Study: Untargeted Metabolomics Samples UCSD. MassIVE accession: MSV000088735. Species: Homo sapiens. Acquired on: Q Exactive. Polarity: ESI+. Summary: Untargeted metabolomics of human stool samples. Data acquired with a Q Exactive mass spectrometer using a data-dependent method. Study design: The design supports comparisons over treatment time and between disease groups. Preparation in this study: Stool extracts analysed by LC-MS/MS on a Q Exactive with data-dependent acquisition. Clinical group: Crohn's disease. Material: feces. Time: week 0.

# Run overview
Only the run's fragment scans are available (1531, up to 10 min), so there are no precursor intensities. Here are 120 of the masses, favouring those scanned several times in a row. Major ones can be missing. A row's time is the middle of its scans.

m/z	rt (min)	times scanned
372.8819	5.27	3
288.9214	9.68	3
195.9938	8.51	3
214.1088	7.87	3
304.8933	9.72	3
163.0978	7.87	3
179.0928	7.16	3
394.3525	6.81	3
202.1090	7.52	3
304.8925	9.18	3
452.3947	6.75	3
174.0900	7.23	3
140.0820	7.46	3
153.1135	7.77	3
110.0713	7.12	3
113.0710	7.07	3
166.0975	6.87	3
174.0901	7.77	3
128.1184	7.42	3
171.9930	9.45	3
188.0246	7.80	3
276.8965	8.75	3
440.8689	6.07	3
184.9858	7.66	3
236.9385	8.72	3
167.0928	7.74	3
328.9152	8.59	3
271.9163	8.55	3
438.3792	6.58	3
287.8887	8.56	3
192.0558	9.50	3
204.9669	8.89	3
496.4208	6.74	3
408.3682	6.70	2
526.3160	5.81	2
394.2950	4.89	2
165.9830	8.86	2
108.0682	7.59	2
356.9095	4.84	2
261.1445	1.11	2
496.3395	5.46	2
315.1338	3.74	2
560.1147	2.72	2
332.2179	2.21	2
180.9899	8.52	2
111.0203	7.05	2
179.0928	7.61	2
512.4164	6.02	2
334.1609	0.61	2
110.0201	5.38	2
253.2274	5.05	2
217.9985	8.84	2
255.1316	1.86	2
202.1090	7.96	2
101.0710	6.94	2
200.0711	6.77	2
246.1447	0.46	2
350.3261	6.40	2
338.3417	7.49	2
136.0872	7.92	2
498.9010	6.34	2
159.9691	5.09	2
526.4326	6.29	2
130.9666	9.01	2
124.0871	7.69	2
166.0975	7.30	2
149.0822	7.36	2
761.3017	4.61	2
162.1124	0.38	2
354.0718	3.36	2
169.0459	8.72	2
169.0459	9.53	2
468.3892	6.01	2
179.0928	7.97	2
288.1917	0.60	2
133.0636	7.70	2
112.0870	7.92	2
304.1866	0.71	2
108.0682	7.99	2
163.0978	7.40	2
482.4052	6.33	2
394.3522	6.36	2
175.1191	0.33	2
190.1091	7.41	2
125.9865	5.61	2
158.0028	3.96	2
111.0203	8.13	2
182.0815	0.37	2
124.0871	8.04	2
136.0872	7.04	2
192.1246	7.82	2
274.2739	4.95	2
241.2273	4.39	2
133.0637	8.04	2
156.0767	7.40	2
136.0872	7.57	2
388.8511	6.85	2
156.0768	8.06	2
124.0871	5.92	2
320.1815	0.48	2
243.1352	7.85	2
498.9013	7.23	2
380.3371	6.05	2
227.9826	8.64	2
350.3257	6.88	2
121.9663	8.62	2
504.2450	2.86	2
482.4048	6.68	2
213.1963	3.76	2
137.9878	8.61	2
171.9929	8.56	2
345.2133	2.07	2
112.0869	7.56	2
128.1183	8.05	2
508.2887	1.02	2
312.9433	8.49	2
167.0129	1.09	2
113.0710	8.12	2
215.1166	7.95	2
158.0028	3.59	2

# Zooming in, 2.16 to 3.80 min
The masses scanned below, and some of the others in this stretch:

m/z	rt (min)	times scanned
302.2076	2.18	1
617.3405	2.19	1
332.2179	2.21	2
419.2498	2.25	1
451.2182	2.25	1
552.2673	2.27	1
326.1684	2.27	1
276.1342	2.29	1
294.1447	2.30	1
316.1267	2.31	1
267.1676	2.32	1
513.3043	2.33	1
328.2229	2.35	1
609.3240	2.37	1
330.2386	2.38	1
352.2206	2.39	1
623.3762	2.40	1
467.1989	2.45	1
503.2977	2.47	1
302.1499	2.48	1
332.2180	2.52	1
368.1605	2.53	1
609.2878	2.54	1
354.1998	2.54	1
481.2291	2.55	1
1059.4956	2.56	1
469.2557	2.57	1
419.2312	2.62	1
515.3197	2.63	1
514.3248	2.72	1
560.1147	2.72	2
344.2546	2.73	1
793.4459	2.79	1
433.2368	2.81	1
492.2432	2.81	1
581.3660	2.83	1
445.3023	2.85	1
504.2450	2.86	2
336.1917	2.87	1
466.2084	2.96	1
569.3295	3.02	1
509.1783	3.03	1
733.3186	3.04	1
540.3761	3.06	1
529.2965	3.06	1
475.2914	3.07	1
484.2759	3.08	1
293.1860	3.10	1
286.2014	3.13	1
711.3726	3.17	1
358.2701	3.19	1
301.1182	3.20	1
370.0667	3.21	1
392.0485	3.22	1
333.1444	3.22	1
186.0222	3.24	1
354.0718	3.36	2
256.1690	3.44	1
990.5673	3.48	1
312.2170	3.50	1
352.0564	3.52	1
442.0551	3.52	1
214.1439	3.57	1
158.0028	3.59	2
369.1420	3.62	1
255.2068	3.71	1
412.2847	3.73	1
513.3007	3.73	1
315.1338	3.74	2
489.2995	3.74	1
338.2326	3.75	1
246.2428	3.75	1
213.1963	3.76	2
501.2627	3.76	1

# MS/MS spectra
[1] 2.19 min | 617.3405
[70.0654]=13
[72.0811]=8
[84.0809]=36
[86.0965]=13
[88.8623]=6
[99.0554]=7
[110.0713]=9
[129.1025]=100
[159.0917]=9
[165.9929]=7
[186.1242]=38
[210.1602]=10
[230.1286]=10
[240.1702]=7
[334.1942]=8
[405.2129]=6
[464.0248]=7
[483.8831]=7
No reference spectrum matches. Formula: undetermined. Fragments with one fitting formula: 159.0917 C10H11N2+, 129.1025 C6H13N2O+, 110.0713 C5H8N3+, 99.0554 C4H7N2O+, 86.0965 C5H12N+, 84.0809 C5H10N+, 72.0811 C4H10N+, 70.0654 C4H8N+. Possible markers: 84.0809 (lysine or pipecolate immonium).

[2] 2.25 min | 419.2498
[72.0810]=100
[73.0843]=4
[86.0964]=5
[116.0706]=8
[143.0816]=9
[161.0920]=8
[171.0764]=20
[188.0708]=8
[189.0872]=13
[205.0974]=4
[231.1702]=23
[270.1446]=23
Likely formula C18H34N4O7 ([M+H]+, ion C18H35N4O7+). Estimated probability 0.98. Likely class: Carboxylic acids and derivatives.
Chance of each structure for C18H34N4O7 [M+H]+:
  CC(C)CC(NC(=O)C(NC(=O)C(NC(=O)C(N)CO)C(C)O)C(C)C)C(=O)O (22%)
  CCC(C)C(NC(=O)C(NC(=O)C(NC(=O)C(N)CO)C(C)O)C(C)C)C(=O)O (in silico) (3%)
  not listed (75%)
Annotated peaks:
  270.1446: C12H20N3O4+
  231.1702: C11H23N2O3+
  205.0974: C11H13N2O2+
  189.0872: C7H13N2O4+
  188.0708: C11H10NO2+
  171.0764: C7H11N2O3+
  161.0920: C6H13N2O3+
  143.0816: C6H11N2O2+
  116.0706: C5H10NO2+
  86.0964: C5H12N+
  72.0810: C4H10N+

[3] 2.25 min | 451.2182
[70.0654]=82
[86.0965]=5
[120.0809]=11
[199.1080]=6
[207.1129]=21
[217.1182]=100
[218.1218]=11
The ion is C21H31N4O7+. Estimated probability 0.99. Likely class: Polypeptides.
Annotated peaks:
  217.1182: C9H17N2O4+
  207.1129: C11H15N2O2+
  199.1080: C9H15N2O3+
  120.0809: C8H10N+
  86.0965: C5H12N+
  70.0654: C4H8N+

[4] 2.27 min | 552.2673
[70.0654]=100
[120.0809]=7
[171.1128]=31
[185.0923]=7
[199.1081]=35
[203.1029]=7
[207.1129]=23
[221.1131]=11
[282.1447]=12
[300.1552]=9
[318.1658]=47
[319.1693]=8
Likely formula C25H37N5O9 ([M+H]+, ion C25H38N5O9+). Estimated probability 0.97. Likely class: Polypeptides.
Chance of each structure for C25H37N5O9 [M+H]+:
  CC(O)C(NC(=O)C(NC(=O)C1CCCN1C(=O)C(Cc1ccccc1)NC(=O)C(N)CO)C(C)O)C(=O)O (in silico) (20%)
  not listed (80%)
Annotated peaks:
  318.1658: C13H24N3O6+
  300.1552: C13H22N3O5+
  282.1447: C13H20N3O4+
  221.1131: C8H17N2O5+
  207.1129: C11H15N2O2+
  203.1029: C8H15N2O4+
  199.1081: C9H15N2O3+
  185.0923: C8H13N2O3+
  171.1128: C8H15N2O2+
  120.0809: C8H10N+
  70.0654: C4H8N+

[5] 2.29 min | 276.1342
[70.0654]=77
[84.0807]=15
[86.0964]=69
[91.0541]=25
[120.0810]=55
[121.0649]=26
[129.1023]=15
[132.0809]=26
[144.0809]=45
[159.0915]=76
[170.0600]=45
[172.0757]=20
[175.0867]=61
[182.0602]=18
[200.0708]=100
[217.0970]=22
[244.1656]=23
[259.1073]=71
[M+H]+ of C14H17N3O3; a weak lead is tryptophylalanine, CC(NC(=O)C(N)Cc1c[nH]c2ccccc12)C(=O)O or something close to it. Estimated probability 0.50. Likely class: Carboxylic acids and derivatives.
Chance of each structure for C14H17N3O3 [M+H]+:
  tryptophylalanine, CC(NC(=O)C(N)Cc1c[nH]c2ccccc12)C(=O)O (36%)
  not listed (64%)
Annotated peaks:
  259.1073: C14H15N2O3+ loss of NH3
  217.0970: C12H13N2O2+ loss of C2H5NO
  200.0708: C12H10NO2+ loss of C2H8N2O
  182.0602: C12H8NO+
  175.0867: C10H11N2O+
  172.0757: C11H10NO+
  170.0600: C11H8NO+
  159.0915: C10H11N2+
  144.0809: C10H10N+
  132.0809: C9H10N+
  129.1023: C6H13N2O+
  121.0649: C8H9O+
  120.0810: C8H10N+
  91.0541: C7H7+
  86.0964: C5H12N+
  84.0807: C5H10N+
  70.0654: C4H8N+

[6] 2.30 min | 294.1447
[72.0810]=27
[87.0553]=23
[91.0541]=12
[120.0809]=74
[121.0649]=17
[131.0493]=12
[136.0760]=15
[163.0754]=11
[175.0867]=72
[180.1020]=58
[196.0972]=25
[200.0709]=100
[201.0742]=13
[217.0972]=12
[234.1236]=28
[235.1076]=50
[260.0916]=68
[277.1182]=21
Level 3: related to the [M+H]+ ion of asparaginyl-phenylalanine, NC(=O)CC(N)C(=O)NC(Cc1ccccc1)C(=O)O, with +CH2 (+14.0157 Da). (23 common, 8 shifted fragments) Ion C14H20N3O4+, neutral C14H19N3O4. Most simply one more CH2 (methylated form or homolog), position undetermined. The formula is firmer than the structure.
Annotated peaks:
  277.1182: C14H17N2O4+ loss of NH3
  235.1076: C12H15N2O3+ loss of C2H5NO
  234.1236: C12H16N3O2+ loss of C2H4O2
  217.0972: C12H13N2O2+ loss of C2H7NO2
  200.0709: C12H10NO2+
  180.1020: C10H14NO2+
  175.0867: C10H11N2O+
  163.0754: C10H11O2+
  131.0493: C9H7O+
  121.0649: C8H9O+
  120.0809: C8H10N+
  91.0541: C7H7+
  87.0553: C3H7N2O+
  72.0810: C4H10N+

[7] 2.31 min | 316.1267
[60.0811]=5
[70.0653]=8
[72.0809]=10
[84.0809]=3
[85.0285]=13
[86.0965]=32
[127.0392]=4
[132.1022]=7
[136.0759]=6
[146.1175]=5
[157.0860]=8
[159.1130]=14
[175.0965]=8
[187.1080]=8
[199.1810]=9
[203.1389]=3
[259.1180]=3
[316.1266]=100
Elutes with scan 6, and the two masses fit one molecule, C14H19N3O4, as [M+H]+ there and [M+Na]+ here. That would make the ion C14H19N3NaO4+.
Annotated peaks:
  316.1266: C14H19N3NaO4+ (precursor)
  187.1080: C8H15N2O3+
  175.0965: C8H15O4+
  159.1130: C7H15N2O2+
  157.0860: C8H13O3+
  146.1175: C7H16NO2+
  136.0759: C8H10NO+
  132.1022: C6H14NO2+
  127.0392: C6H7O3+
  86.0965: C5H12N+
  85.0285: C4H5O2+
  84.0809: C5H10N+
  72.0809: C4H10N+
  70.0653: C4H8N+
  60.0811: C3H10N+

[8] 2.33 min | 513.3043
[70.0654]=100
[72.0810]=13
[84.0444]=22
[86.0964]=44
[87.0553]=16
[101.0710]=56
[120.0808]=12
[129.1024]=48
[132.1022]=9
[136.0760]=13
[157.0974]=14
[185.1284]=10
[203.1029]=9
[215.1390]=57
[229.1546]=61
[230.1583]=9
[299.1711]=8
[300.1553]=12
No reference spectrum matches. Formula: undetermined. Fragments with one fitting formula: 157.0974 C7H13N2O2+, 136.0760 C8H10NO+, 132.1022 C6H14NO2+, 129.1024 C6H13N2O+, 120.0808 C8H10N+, 101.0710 C4H9N2O+, 87.0553 C3H7N2O+, 86.0964 C5H12N+, 84.0444 C4H6NO+, 72.0810 C4H10N+, 70.0654 C4H8N+. Possible markers: 86.0964 (leucine or isoleucine immonium), 84.0444 (glutamate or glutamine fragment), 70.0654 (proline immonium).

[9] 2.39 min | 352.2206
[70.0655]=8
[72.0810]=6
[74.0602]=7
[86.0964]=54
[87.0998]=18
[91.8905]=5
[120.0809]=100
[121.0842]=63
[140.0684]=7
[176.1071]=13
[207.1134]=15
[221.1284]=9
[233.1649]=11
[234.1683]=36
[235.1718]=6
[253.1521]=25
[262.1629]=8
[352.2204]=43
Likely formula C16H31N3O4 ([M+Na]+, ion C16H31N3NaO4+). A better scan would help confirm this. Estimated probability 0.81.
Annotated peaks:
  352.2204: C16H31N3NaO4+ (precursor)
  253.1521: C11H22N2NaO3+ loss of C5H9NO
  233.1649: C14H21N2O+
  176.1071: C11H14NO+
  140.0684: C5H11NNaO2+
  120.0809: C8H10N+
  86.0964: C5H12N+
  74.0602: C3H8NO+
  72.0810: C4H10N+
  70.0655: C4H8N+

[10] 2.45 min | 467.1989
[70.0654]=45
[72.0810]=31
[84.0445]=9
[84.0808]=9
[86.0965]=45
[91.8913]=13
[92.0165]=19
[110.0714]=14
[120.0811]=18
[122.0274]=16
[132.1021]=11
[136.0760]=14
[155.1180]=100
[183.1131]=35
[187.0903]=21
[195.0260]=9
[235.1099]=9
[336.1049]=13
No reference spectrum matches. Candidate ion formulas, none certain: C21H32ClN6O2S+, score 0.16. Fragments with one fitting formula: 155.1180 C8H15N2O+, 136.0760 C8H10NO+, 132.1021 C6H14NO2+, 120.0811 C8H10N+, 110.0714 C5H8N3+, 86.0965 C5H12N+, 84.0808 C5H10N+, 84.0445 C4H6NO+, 72.0810 C4H10N+, 70.0654 C4H8N+. Possible markers: 120.0811 (phenylalanine immonium), 86.0965 (leucine or isoleucine immonium), 70.0654 (proline immonium).

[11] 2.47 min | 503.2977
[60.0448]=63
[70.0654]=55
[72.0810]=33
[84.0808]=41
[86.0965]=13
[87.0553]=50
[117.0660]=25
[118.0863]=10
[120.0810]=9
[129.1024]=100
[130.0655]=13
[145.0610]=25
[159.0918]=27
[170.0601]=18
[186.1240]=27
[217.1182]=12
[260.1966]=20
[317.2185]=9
Best ion formula, uncertain: C25H39N6O5+. Estimated probability 0.55.
Annotated peaks:
  317.2185: C14H29N4O4+
  260.1966: C12H26N3O3+
  217.1182: C9H17N2O4+
  186.1240: C8H16N3O2+
  170.0601: C11H8NO+
  159.0918: C10H11N2+
  145.0610: C5H9N2O3+
  130.0655: C9H8N+
  129.1024: C6H13N2O+
  120.0810: C8H10N+
  118.0863: C5H12NO2+
  117.0660: C4H9N2O2+
  87.0553: C3H7N2O+
  86.0965: C5H12N+
  84.0808: C5H10N+
  72.0810: C4H10N+
  70.0654: C4H8N+
  60.0448: C2H6NO+

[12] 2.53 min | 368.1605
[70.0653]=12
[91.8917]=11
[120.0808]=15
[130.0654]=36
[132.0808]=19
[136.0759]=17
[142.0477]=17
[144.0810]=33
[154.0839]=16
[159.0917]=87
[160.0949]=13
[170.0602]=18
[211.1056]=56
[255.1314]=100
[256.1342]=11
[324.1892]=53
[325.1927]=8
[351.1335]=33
The ion is C20H22N3O4+.

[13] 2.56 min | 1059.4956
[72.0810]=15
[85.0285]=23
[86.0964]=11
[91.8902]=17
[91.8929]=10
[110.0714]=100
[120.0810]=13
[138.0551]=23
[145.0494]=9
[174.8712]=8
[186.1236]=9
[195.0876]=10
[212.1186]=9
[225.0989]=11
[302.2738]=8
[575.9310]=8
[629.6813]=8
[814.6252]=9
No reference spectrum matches. Formula: undetermined. Fragments with one fitting formula: 145.0494 C6H9O4+, 138.0551 C7H8NO2+, 120.0810 C8H10N+, 110.0714 C5H8N3+, 86.0964 C5H12N+, 85.0285 C4H5O2+, 72.0810 C4H10N+. Possible markers: 110.0714 (histidine immonium).

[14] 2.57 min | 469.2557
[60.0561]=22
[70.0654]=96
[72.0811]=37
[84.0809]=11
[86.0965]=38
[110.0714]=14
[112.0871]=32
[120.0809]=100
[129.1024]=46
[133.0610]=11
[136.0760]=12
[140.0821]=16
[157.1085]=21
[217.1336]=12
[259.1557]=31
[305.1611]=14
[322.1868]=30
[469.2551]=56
[M+H]+ of C24H32N6O4; a weak lead is Arg-Phe-Phe, NC(N)=NCCCC(N)C(=O)NC(Cc1ccccc1)C(=O)NC(Cc1ccccc1)C(=O)O or something close to it. Estimated probability 0.54. Likely class: Polypeptides.
Annotated peaks:
  469.2551: C24H33N6O4+ (precursor)
  322.1868: C15H24N5O3+
  305.1611: C15H21N4O3+
  259.1557: C14H19N4O+
  217.1336: C13H17N2O+
  157.1085: C6H13N4O+
  140.0821: C6H10N3O+
  136.0760: C8H10NO+
  133.0610: C4H9N2O3+
  129.1024: C6H13N2O+
  120.0809: C8H10N+
  112.0871: C5H10N3+
  110.0714: C5H8N3+
  86.0965: C5H12N+
  84.0809: C5H10N+
  72.0811: C4H10N+
  70.0654: C4H8N+

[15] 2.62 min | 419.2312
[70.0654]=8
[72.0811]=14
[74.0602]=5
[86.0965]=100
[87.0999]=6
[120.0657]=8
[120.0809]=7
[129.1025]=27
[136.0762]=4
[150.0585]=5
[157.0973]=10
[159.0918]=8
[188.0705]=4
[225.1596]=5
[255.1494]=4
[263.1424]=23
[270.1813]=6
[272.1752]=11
Likely formula C18H34N4O5S ([M+H]+, ion C18H35N4O5S+). A better scan would help confirm this. Estimated probability 0.76.
Chance of each structure for C18H34N4O5S [M+H]+:
  CCC(C)C(NC(=O)CN)C(=O)NC(C(=O)NC(CCSC)C(=O)O)C(C)C (in silico) (13%)
  not listed (87%)
Annotated peaks:
  272.1752: C16H22N3O+
  270.1813: C13H24N3O3+
  263.1424: C11H23N2O3S+
  225.1596: C12H21N2O2+
  188.0705: C11H10NO2+
  159.0918: C10H11N2+
  157.0973: C7H13N2O2+
  150.0585: C5H12NO2S+
  136.0762: C8H10NO+
  129.1025: C6H13N2O+
  120.0809: C8H10N+
  120.0657: C4H10NO3+
  86.0965: C5H12N+
  74.0602: C3H8NO+
  72.0811: C4H10N+
  70.0654: C4H8N+

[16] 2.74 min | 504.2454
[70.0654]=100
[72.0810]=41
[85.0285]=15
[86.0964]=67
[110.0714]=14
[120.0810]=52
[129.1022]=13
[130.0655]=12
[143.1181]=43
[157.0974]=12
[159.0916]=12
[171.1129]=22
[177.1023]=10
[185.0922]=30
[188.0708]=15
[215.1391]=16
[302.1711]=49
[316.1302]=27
Best ion formula, uncertain: C24H34N5O7+. Estimated probability 0.67.
Annotated peaks:
  316.1302: C16H18N3O4+
  302.1711: C13H24N3O5+
  215.1391: C10H19N2O3+
  188.0708: C11H10NO2+
  185.0922: C8H13N2O3+
  177.1023: C10H13N2O+
  171.1129: C8H15N2O2+
  159.0916: C10H11N2+
  157.0974: C7H13N2O2+
  143.1181: C7H15N2O+
  130.0655: C9H8N+
  129.1022: C6H13N2O+
  120.0810: C8H10N+
  110.0714: C5H8N3+
  86.0964: C5H12N+
  85.0285: C4H5O2+
  72.0810: C4H10N+
  70.0654: C4H8N+

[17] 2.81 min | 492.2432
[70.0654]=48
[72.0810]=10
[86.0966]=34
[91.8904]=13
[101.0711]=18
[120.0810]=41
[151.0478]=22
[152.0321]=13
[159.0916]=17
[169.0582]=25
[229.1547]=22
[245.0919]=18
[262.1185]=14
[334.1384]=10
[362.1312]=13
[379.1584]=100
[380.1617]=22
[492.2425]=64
Likely formula C21H35N5O7 ([M+Na]+, ion C21H35N5NaO7+). A better scan would help confirm this. Estimated probability 0.85.
Annotated peaks:
  492.2425: C21H35N5NaO7+ (precursor)
  379.1584: C15H24N4NaO6+
  334.1384: C14H21N3NaO5+
  262.1185: C13H16N3O3+
  245.0919: C13H13N2O3+
  229.1547: C11H21N2O3+
  169.0582: C5H10N2NaO3+
  159.0916: C10H11N2+
  152.0321: C5H7NNaO3+
  151.0478: C5H8N2NaO2+
  120.0810: C8H10N+
  101.0711: C4H9N2O+
  86.0966: C5H12N+
  72.0810: C4H10N+
  70.0654: C4H8N+

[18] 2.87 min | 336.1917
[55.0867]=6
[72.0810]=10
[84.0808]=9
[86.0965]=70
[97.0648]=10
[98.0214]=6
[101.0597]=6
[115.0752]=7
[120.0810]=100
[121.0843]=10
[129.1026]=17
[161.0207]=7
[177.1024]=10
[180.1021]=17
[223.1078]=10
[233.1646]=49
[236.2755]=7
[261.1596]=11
[M+H]+ of C17H25N3O4; a weak lead is Leu-Phe-Gly, CC(C)CC(N)C(=O)NC(Cc1ccccc1)C(=O)NCC(=O)O or something close to it. Estimated probability 0.52.
Chance of each structure for C17H25N3O4 [M+H]+:
  Leu-Phe-Gly, CC(C)CC(N)C(=O)NC(Cc1ccccc1)C(=O)NCC(=O)O (27%)
  Ile-Phe-Gly, CCC(C)C(N)C(=O)NC(Cc1ccccc1)C(=O)NCC(=O)O (7%)
  not listed (66%)
Annotated peaks:
  261.1596: C15H21N2O2+ loss of C2H5NO2
  233.1646: C14H21N2O+
  223.1078: C11H15N2O3+
  180.1021: C10H14NO2+
  177.1024: C10H13N2O+
  129.1026: C6H13N2O+
  120.0810: C8H10N+
  115.0752: C6H11O2+
  101.0597: C5H9O2+
  97.0648: C6H9O+
  86.0965: C5H12N+
  84.0808: C5H10N+
  72.0810: C4H10N+

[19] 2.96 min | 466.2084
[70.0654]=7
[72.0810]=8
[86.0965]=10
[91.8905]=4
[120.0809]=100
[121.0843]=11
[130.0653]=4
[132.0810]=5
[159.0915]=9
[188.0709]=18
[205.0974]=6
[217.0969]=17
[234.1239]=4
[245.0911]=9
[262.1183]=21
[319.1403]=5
[M+H]+ of C24H27N5O5; a weak lead is NC(=O)CC(NC(=O)C(N)Cc1ccccc1)C(=O)NC(Cc1c[nH]c2ccccc12)C(=O)O or something close to it. Estimated probability 0.61. Likely class: Polypeptides.
Annotated peaks:
  319.1403: C15H19N4O4+
  262.1183: C13H16N3O3+
  234.1239: C12H16N3O2+
  217.0969: C12H13N2O2+
  205.0974: C11H13N2O2+
  188.0709: C11H10NO2+
  159.0915: C10H11N2+
  132.0810: C9H10N+
  130.0653: C9H8N+
  120.0809: C8H10N+
  86.0965: C5H12N+
  72.0810: C4H10N+
  70.0654: C4H8N+

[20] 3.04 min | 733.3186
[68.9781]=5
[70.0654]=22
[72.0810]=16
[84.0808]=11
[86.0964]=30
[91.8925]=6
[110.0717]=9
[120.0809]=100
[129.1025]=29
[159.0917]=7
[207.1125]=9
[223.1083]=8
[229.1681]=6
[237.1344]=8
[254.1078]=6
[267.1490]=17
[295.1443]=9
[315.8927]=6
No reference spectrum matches. Formula: undetermined. Fragments with one fitting formula: 159.0917 C10H11N2+, 129.1025 C6H13N2O+, 120.0809 C8H10N+, 110.0717 C5H8N3+, 86.0964 C5H12N+, 84.0808 C5H10N+, 72.0810 C4H10N+, 70.0654 C4H8N+. Possible markers: 120.0809 (phenylalanine immonium), 86.0964 (leucine or isoleucine immonium), 70.0654 (proline immonium).

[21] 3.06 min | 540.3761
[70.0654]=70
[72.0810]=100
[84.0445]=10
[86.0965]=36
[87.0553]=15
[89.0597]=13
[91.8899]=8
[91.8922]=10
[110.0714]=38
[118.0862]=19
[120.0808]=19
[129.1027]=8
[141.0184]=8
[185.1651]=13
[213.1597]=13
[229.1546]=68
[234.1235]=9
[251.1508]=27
Likely formula C27H49N5O6 ([M+H]+, ion C27H50N5O6+). A better scan would help confirm this. Estimated probability 0.91.
Annotated peaks:
  251.1508: C12H19N4O2+
  234.1235: C12H16N3O2+
  229.1546: C11H21N2O3+
  213.1597: C11H21N2O2+
  185.1651: C10H21N2O+
  141.0184: C6H5O4+
  129.1027: C6H13N2O+
  120.0808: C8H10N+
  118.0862: C5H12NO2+
  110.0714: C5H8N3+
  87.0553: C3H7N2O+
  86.0965: C5H12N+
  84.0445: C4H6NO+
  72.0810: C4H10N+
  70.0654: C4H8N+

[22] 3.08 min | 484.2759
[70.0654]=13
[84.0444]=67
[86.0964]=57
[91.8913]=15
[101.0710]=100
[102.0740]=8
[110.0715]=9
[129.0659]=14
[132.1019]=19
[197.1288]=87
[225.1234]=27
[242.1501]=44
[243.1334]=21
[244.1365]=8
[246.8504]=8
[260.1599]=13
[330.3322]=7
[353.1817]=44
Likely formula C22H37N5O7 ([M+H]+, ion C22H38N5O7+). A better scan would help confirm this. Estimated probability 0.72.
Annotated peaks:
  353.1817: C16H25N4O5+
  260.1599: C11H22N3O4+
  243.1334: C11H19N2O4+
  242.1501: C11H20N3O3+
  225.1234: C11H17N2O3+
  197.1288: C10H17N2O2+
  132.1019: C6H14NO2+
  129.0659: C5H9N2O2+
  110.0715: C5H8N3+
  101.0710: C4H9N2O+
  86.0964: C5H12N+
  84.0444: C4H6NO+
  70.0654: C4H8N+

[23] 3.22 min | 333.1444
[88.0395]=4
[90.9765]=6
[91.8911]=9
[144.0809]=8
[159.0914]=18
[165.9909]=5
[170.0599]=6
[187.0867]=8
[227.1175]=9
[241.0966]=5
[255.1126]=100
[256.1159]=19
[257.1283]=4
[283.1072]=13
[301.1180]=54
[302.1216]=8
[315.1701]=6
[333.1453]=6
Likely formula C17H20N2O5 ([M+H]+, ion C17H21N2O5+). Estimated probability 0.74. Likely class: Carboxylic acids and derivatives.
Annotated peaks:
  333.1453: C17H21N2O5+ (precursor)
  301.1180: C16H17N2O4+ loss of CH4O
  283.1072: C16H15N2O3+
  257.1283: C15H17N2O2+ loss of C2H4O3
  255.1126: C15H15N2O2+ loss of C2H6O3
  241.0966: C14H13N2O2+ loss of C3H8O3
  227.1175: C14H15N2O+
  187.0867: C11H11N2O+
  170.0599: C11H8NO+
  159.0914: C10H11N2+
  144.0809: C10H10N+
  88.0395: C3H6NO2+

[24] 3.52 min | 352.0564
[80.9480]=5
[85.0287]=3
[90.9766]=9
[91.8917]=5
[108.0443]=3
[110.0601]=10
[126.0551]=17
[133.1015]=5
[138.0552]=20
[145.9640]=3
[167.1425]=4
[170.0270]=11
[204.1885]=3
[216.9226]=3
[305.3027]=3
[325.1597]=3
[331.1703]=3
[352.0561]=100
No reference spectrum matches. Candidate ion formulas, none certain: C15H12F2N3O3S+, score 0.91. Under C15H12F2N3O3S+: fragments: 170.0270 C7H8NO2S+, 126.0551 C6H8NO2+, 110.0601 C6H8NO+, 108.0443 C6H6NO+, 85.0287 C4H5O2+.

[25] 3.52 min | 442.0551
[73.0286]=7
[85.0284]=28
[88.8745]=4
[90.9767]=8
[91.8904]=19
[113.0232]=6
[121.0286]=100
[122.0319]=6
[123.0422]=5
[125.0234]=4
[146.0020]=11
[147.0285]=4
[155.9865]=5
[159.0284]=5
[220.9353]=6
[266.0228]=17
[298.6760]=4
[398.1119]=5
[M+H]+ of C16H15N3O10S; a weak lead is Tizoxanide glucuronide, O=C(Nc1ncc([N+](=O)[O-])s1)c1ccccc1OC1OC(C(=O)O)C(O)C(O)C1O or something close to it. Estimated probability 0.68.
Annotated peaks:
  266.0228: C10H8N3O4S+
  159.0284: C6H7O5+
  155.9865: C4H2N3O2S+
  147.0285: C5H7O5+
  146.0020: C3H4N3O2S+
  125.0234: C6H5O3+
  121.0286: C7H5O2+
  113.0232: C5H5O3+
  85.0284: C4H5O2+
  73.0286: C3H5O2+

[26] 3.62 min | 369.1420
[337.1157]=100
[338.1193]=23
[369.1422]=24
Best ion formula, uncertain: C18H22N2NaO5+. This ion alone may not settle the call. Estimated probability 0.73.
Annotated peaks:
  369.1422: C18H22N2NaO5+ (precursor)
  337.1157: C17H18N2NaO4+ loss of CH4O

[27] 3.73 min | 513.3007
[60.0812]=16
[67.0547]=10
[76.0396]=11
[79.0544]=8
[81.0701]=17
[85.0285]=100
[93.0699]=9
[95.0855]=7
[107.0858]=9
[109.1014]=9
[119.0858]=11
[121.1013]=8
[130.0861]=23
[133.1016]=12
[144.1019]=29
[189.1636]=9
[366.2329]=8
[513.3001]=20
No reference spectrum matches. Formula: undetermined. Fragments with one fitting formula: 144.1019 C7H14NO2+, 133.1016 C10H13+, 130.0861 C6H12NO2+, 121.1013 C9H13+, 119.0858 C9H11+, 109.1014 C8H13+, 107.0858 C8H11+, 95.0855 C7H11+, 93.0699 C7H9+, 85.0285 C4H5O2+, 81.0701 C6H9+, 79.0544 C6H7+, 76.0396 C2H6NO2+, 67.0547 C5H7+, 60.0812 C3H10N+. Possible markers: 85.0285 (the acylcarnitine marker).

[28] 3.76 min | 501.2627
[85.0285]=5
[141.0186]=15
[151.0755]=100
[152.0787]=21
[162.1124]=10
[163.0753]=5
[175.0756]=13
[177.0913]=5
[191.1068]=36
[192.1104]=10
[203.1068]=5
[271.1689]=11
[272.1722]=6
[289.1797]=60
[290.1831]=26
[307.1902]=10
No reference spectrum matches. Candidate ion formulas, none certain: C24H41N2O7S+, score 0.20. Fragments with one fitting formula: 162.1124 C7H16NO3+, 151.0755 C9H11O2+, 141.0186 C6H5O4+, 85.0285 C4H5O2+.

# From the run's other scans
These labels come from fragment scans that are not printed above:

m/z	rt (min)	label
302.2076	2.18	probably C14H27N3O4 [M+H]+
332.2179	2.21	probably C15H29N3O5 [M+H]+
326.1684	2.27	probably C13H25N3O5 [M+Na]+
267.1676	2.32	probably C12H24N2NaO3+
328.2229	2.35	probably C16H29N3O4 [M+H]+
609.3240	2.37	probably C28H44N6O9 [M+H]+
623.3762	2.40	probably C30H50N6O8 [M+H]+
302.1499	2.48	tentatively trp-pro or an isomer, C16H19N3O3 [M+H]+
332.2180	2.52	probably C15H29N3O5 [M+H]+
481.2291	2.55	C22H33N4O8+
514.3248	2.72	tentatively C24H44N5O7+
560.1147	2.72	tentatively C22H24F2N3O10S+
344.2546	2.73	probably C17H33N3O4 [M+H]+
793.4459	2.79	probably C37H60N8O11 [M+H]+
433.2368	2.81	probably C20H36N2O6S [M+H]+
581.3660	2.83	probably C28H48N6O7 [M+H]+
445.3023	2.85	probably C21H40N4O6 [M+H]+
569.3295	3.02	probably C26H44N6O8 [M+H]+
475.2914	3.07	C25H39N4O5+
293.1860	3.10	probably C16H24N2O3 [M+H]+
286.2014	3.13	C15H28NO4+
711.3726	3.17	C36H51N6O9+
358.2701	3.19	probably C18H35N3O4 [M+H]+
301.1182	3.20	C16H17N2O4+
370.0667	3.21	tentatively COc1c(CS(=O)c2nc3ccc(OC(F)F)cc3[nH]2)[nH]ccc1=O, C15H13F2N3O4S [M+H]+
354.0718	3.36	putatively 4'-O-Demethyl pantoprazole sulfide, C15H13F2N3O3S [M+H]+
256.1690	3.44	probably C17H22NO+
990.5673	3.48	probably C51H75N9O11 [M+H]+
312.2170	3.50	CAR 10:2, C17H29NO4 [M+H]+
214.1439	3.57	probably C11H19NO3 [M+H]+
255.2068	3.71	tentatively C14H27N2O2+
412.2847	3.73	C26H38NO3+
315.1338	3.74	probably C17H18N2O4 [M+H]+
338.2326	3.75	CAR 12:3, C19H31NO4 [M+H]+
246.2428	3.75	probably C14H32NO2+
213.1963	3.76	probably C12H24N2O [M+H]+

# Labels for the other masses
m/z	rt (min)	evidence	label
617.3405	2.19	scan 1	no label
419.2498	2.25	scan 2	probably C18H34N4O7 [M+H]+
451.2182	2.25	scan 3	C21H31N4O7+
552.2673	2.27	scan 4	probably C25H37N5O9 [M+H]+
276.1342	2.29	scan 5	tentatively tryptophylalanine or an isomer, C14H17N3O3 [M+H]+
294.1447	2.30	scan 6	probably C14H19N3O4 [M+H]+
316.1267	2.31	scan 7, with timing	probably [M+Na]+ of the molecule that gives 294.1447 (C14H19N3O4)
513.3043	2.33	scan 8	no label
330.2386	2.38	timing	probably [M+H]+ of the molecule that gives 352.2206 (C16H31N3O4)
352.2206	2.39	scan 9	probably C16H31N3O4 [M+Na]+
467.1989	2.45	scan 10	no label
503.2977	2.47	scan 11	tentatively C25H39N6O5+
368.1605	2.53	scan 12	probably C20H22N3O4+
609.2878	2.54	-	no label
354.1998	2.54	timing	probably [M+Na]+ of the molecule that gives 332.2180 (C15H29N3O5)
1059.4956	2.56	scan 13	no label
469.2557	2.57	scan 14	tentatively Arg-Phe-Phe or an isomer, C24H32N6O4 [M+H]+
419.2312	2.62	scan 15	probably C18H34N4O5S [M+H]+
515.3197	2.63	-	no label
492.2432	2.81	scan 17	probably C21H35N5O7 [M+Na]+
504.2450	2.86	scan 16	tentatively C24H34N5O7+
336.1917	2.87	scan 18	tentatively Leu-Phe-Gly or an isomer, C17H25N3O4 [M+H]+
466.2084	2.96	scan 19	tentatively NC(=O)CC(NC(=O)C(N)Cc1ccccc1)C(=O)NC(Cc1c[nH]c2ccccc12)C(=O)O or an isomer, C24H27N5O5 [M+H]+
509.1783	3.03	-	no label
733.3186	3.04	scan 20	no label
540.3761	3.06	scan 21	probably C27H49N5O6 [M+H]+
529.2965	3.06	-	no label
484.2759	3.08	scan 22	probably C22H37N5O7 [M+H]+
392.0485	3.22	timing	probably [M+Na]+ of the molecule that gives 370.0667 (C15H13F2N3O4S)
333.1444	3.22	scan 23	probably C17H20N2O5 [M+H]+
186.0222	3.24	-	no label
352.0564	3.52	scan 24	no label
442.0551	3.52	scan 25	tentatively Tizoxanide glucuronide or an isomer, C16H15N3O10S [M+H]+
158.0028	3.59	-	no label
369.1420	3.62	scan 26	tentatively C18H22N2NaO5+
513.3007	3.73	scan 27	no label
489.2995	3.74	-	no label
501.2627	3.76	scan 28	no label

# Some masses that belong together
- At 2.30 min, 2 masses probably come from one molecule, C14H19N3O4: 294.1447 [M+H]+ and 316.1267 [M+Na]+.
- At 2.39 min, 2 masses probably come from one molecule, C16H31N3O4: 352.2206 [M+Na]+ and 330.2386 [M+H]+.
- At 2.52 min, 2 masses probably come from one molecule, C15H29N3O5: 332.2180 [M+H]+ and 354.1998 [M+Na]+.
- At 3.21 min, 2 masses probably come from one molecule, tentatively COc1c(CS(=O)c2nc3ccc(OC(F)F)cc3[nH]2)[nH]ccc1=O (C15H13F2N3O4S): 370.0667 [M+H]+ and 392.0485 [M+Na]+.